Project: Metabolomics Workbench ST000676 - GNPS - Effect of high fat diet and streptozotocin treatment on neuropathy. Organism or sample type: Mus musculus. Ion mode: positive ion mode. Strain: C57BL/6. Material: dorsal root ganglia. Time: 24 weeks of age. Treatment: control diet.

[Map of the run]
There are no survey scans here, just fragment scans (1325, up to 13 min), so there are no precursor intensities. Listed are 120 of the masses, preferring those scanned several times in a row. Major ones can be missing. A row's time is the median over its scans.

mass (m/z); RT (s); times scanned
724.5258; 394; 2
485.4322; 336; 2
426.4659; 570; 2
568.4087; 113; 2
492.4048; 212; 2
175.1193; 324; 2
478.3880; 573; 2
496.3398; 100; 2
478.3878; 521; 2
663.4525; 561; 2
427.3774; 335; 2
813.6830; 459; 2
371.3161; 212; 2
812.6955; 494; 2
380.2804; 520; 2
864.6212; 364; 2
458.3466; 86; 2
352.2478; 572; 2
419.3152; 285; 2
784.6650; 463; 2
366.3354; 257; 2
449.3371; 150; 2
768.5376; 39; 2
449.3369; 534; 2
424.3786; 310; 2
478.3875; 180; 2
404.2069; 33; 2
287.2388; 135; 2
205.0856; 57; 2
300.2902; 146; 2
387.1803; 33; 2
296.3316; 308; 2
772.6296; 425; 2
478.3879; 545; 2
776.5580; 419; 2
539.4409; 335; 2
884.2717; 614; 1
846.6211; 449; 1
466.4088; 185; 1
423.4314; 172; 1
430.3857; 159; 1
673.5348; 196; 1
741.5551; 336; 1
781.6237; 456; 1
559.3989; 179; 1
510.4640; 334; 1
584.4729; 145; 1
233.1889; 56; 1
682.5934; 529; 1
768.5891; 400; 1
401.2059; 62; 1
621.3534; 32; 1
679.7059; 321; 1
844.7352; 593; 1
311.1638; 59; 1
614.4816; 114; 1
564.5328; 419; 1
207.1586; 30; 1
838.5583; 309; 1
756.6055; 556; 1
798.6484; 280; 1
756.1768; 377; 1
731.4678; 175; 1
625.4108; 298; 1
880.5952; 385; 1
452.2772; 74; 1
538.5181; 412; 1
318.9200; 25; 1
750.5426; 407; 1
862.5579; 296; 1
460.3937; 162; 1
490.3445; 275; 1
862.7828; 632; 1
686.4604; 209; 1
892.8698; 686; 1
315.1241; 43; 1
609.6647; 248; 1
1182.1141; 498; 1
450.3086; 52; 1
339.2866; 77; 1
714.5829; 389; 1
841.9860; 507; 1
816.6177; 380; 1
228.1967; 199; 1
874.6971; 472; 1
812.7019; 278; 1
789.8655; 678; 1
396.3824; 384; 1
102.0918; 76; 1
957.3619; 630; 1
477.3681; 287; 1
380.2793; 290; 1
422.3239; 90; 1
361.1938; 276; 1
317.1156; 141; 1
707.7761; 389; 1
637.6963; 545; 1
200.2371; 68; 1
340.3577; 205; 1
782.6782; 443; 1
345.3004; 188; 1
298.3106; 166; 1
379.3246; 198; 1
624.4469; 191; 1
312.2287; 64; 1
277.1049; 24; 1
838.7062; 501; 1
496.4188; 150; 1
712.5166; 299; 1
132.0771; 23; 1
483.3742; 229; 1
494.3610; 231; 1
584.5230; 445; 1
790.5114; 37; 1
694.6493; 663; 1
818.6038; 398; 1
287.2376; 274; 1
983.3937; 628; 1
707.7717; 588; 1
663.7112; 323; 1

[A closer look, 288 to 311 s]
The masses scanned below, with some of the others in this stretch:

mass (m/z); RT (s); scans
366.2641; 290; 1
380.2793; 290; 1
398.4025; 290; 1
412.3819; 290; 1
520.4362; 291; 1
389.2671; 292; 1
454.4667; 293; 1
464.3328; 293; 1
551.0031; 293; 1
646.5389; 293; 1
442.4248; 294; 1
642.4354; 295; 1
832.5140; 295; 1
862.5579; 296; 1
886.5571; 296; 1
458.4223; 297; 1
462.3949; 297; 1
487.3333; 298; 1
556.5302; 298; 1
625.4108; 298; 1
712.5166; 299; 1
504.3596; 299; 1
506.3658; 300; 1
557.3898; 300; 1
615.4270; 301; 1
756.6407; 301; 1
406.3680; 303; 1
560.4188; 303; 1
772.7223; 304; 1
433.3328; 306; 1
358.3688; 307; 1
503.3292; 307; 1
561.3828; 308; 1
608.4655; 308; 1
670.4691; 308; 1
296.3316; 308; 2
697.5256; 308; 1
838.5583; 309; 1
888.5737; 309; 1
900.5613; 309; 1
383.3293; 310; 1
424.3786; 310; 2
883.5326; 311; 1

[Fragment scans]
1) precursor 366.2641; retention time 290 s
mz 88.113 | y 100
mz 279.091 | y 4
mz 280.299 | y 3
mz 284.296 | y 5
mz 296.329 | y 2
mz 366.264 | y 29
Tentative composition C21H36NO4+.
Assigned peaks: 88.113: C5H14N+ | 366.264: C21H36NO4+ precursor

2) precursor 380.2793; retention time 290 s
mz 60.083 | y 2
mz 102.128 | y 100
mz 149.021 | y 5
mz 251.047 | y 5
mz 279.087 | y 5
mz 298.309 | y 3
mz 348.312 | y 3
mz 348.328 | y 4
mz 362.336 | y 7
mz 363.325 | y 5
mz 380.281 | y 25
Small ions: 102.128 C6H16N+. Candidate ion formulas, none certain: C22H38NO4+ 0.23.

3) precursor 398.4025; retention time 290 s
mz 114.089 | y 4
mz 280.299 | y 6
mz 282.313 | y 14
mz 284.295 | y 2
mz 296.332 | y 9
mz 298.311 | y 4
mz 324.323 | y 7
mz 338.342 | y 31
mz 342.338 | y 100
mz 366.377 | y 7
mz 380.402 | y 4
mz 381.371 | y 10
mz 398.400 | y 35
Tentative composition C25H52NO2+.
Assigned peaks: 280.299: C19H38N+ | 296.332: C20H42N+ | 338.342: C22H44NO+ (loss of C3H8O) | 342.338: C21H44NO2+ (loss of C4H8) | 381.371: C25H49O2+ (loss of NH3) | 398.400: C25H52NO2+ precursor

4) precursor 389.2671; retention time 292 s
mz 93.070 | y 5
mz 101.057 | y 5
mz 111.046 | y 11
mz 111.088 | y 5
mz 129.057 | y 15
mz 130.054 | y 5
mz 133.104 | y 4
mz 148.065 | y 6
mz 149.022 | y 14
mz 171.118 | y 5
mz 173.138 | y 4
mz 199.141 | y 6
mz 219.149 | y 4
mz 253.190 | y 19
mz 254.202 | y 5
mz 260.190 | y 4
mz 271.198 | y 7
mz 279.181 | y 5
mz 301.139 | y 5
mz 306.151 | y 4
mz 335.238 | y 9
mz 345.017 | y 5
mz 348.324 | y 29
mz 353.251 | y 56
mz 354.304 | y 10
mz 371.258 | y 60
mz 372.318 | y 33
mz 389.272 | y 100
Likely formula C24H36O4 ([M+H]+, ion C24H37O4+).

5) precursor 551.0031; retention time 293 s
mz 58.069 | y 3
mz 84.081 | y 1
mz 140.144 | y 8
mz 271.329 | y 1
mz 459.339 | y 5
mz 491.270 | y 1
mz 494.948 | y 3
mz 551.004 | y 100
Small ions: 140.144 C9H18N+, 84.081 C5H10N+.

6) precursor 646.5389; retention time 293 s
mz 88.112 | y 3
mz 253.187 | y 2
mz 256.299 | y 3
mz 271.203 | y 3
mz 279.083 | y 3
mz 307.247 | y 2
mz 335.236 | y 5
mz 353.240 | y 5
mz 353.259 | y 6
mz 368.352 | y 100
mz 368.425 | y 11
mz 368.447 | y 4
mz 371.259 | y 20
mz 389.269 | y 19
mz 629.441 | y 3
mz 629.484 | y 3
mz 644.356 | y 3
Tentative composition C40H72NO5+.
Assigned peaks: 335.236: C24H31O+ | 368.352: C23H46NO2+ | 368.425: C25H54N+ | 389.269: C24H37O4+

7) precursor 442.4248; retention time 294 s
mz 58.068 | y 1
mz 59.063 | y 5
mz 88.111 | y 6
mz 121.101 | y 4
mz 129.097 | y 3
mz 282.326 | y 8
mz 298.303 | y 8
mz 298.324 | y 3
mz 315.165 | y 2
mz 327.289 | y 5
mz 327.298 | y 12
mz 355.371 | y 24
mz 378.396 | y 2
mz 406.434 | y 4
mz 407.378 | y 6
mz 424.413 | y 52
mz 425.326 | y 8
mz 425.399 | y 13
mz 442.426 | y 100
Ion formula C27H56NO3+; adduct and structure open.

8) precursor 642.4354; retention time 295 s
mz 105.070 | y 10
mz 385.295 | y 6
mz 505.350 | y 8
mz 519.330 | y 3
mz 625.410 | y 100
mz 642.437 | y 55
Tentative composition C38H60NO7+.
Candidates for C38H56O7 [M+NH4]+, with the chance of each: CCCCCCCCCCCCCCCC(=O)OCC(O)C1OC(c2ccc(C)cc2)OC2COC(c3ccc(C)cc3)OC21 (in silico), p=10% | none of these, p=90%
Assigned peaks: 105.070: C8H9+ | 385.295: C22H41O5+ | 505.350: C30H49O6+ | 625.410: C38H57O7+ (loss of NH3) | 642.437: C38H60NO7+ precursor

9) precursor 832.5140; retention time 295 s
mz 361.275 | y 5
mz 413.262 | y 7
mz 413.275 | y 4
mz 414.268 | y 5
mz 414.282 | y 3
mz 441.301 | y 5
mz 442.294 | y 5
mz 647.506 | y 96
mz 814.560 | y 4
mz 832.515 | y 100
[M+H]+ of PS 40:8, C46H74NO10P (rule-based lipid annotation). Only the total of carbons and double bonds is known.
Assigned peaks: 361.275: C23H37O3+ | 441.301: C28H41O4+ | 832.515: C46H75NO10P+ precursor

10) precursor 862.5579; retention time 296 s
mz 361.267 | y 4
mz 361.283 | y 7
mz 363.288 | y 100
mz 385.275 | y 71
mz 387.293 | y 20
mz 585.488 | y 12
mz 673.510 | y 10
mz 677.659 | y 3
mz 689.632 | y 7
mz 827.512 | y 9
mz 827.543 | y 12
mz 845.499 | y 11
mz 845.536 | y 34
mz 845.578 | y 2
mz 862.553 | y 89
Tentative composition C48H81NO10P+.
Assigned peaks: 363.288: C23H39O3+ | 385.275: C25H37O3+ | 387.293: C28H37N+• | 585.488: C38H65O4+ | 827.543: C48H78NO8P+• | 845.536: C48H78O10P+ (loss of NH3) | 862.553: C48H81NO10P+ precursor

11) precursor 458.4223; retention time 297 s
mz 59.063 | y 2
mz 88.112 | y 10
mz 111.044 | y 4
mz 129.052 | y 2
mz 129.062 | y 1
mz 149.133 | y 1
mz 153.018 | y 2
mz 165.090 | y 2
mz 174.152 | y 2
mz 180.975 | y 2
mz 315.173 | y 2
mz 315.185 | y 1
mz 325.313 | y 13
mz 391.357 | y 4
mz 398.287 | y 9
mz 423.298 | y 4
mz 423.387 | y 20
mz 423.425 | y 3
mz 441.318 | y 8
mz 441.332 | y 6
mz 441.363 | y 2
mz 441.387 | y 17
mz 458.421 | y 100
Tentative composition C27H56NO4+. This scan alone may not settle the call.

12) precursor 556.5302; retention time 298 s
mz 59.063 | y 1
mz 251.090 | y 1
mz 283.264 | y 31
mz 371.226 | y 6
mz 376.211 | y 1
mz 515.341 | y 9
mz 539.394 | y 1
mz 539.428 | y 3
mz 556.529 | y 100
Candidate ion formulas, none certain: C34H70NO4+ 0.36.

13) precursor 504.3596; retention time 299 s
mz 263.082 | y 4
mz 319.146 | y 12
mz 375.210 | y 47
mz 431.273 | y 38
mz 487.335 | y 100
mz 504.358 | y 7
Tentative composition C30H51NO3P+. Another ion of the same compound would help confirm this.
Assigned peaks: 263.082: C14H16O3P+ | 319.146: C18H24O3P+ | 375.210: C22H32O3P+ | 431.273: C26H40O3P+ (loss of C4H11N) | 487.335: C30H48O3P+ (loss of NH3) | 504.358: C30H51NO3P+ precursor

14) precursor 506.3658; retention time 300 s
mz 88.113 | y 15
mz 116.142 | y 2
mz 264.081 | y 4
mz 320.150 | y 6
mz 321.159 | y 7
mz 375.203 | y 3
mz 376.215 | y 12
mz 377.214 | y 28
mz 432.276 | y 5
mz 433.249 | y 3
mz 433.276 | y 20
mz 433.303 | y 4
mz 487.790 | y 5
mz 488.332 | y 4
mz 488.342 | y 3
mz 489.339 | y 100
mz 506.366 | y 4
Losses from the precursor: NH3 to 489.339. Small ions: 88.113 C5H14N+.

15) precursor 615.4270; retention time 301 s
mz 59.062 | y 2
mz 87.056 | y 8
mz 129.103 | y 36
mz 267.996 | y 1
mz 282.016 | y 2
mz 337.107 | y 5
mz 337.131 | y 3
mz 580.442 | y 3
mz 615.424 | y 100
Small ions: 129.103 C6H13N2O+, 87.056 C3H7N2O+.

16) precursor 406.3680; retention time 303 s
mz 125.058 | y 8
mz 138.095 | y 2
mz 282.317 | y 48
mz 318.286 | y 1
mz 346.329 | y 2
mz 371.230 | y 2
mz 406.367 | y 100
Ion formula C26H48NO2+; adduct and structure open.
Assigned peaks: 282.317: C19H40N+ | 406.367: C26H48NO2+ precursor

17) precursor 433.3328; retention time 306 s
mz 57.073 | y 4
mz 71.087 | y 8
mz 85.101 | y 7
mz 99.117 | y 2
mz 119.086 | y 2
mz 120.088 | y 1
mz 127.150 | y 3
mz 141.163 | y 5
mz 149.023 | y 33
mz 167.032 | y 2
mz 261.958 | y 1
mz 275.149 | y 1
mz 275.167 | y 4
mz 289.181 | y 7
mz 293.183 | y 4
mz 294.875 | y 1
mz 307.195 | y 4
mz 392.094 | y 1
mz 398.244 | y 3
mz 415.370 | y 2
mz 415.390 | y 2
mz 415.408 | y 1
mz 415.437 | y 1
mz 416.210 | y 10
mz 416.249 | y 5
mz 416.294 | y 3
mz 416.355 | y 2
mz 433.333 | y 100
Likely formula C27H44O4 ([M+H]+, ion C27H45O4+). Likely class: Benzene and substituted derivatives. This scan alone may not settle the call.
Assigned peaks: 85.101: C6H13+ | 99.117: C7H15+ | 119.086: C9H11+ | 141.163: C10H21+ | 149.023: C8H5O3+ | 289.181: C18H25O3+ | 433.333: C27H45O4+ precursor

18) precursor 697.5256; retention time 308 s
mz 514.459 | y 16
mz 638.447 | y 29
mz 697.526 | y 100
Tentative composition C37H75N2NaO6P+. This scan alone may not settle the call.

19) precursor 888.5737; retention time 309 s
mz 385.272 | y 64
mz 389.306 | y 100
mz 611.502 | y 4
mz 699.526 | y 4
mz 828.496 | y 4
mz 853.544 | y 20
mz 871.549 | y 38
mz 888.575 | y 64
Tentative composition C50H83NO10P+.
Assigned peaks: 389.306: C25H41O3+ | 853.544: C50H78O9P+ (loss of H2O + NH3) | 871.549: C50H80O10P+ (loss of NH3) | 888.575: C50H83NO10P+ precursor

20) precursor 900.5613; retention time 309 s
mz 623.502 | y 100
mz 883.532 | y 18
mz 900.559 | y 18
Likely formula C47H79O13P ([M+NH4]+, ion C47H83NO13P+). Likely class: Glycerophospholipids.
Assigned peaks: 883.532: C47H80O13P+ (loss of NH3) | 900.559: C47H83NO13P+ precursor

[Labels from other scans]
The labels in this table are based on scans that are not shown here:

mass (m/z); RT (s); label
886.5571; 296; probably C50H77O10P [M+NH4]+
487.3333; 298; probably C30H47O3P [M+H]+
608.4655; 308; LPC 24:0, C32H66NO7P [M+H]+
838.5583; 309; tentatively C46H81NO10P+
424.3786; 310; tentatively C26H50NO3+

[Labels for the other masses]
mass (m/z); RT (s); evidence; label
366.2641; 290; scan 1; tentatively C21H36NO4+
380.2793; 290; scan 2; unassigned
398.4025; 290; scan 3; tentatively C25H52NO2+
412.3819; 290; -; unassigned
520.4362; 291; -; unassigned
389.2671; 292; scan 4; probably C24H36O4 [M+H]+
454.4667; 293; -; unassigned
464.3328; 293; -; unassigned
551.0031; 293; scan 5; unassigned
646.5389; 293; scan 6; tentatively C40H72NO5+
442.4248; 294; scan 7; probably C27H56NO3+
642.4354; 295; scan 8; tentatively C38H60NO7+
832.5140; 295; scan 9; PS 40:8, C46H74NO10P [M+H]+
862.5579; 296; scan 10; tentatively C48H81NO10P+
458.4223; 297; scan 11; tentatively C27H56NO4+
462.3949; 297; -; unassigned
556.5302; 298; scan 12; unassigned
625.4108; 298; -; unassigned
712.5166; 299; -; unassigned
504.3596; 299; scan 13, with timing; probably [M+NH4]+ of the molecule that gives 487.3333 (C30H47O3P)
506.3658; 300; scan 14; unassigned
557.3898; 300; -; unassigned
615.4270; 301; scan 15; unassigned
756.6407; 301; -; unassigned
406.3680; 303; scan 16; C26H48NO2+
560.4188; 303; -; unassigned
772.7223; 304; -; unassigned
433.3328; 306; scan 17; probably C27H44O4 [M+H]+
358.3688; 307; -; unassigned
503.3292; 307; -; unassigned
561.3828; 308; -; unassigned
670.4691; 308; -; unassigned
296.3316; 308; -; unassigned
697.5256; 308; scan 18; tentatively C37H75N2NaO6P+
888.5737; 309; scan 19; tentatively C50H83NO10P+
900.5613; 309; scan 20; probably C47H79O13P [M+NH4]+
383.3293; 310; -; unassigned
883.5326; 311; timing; probably [M+H]+ of the molecule that gives 900.5613 (C47H79O13P)

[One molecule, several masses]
- At 298 s, 2 masses probably come from one molecule, C30H47O3P: 487.3333 [M+H]+ and 504.3596 [M+NH4]+.
- At 309 s, 2 masses probably come from one molecule, C47H79O13P: 900.5613 [M+NH4]+ and 883.5326 [M+H]+.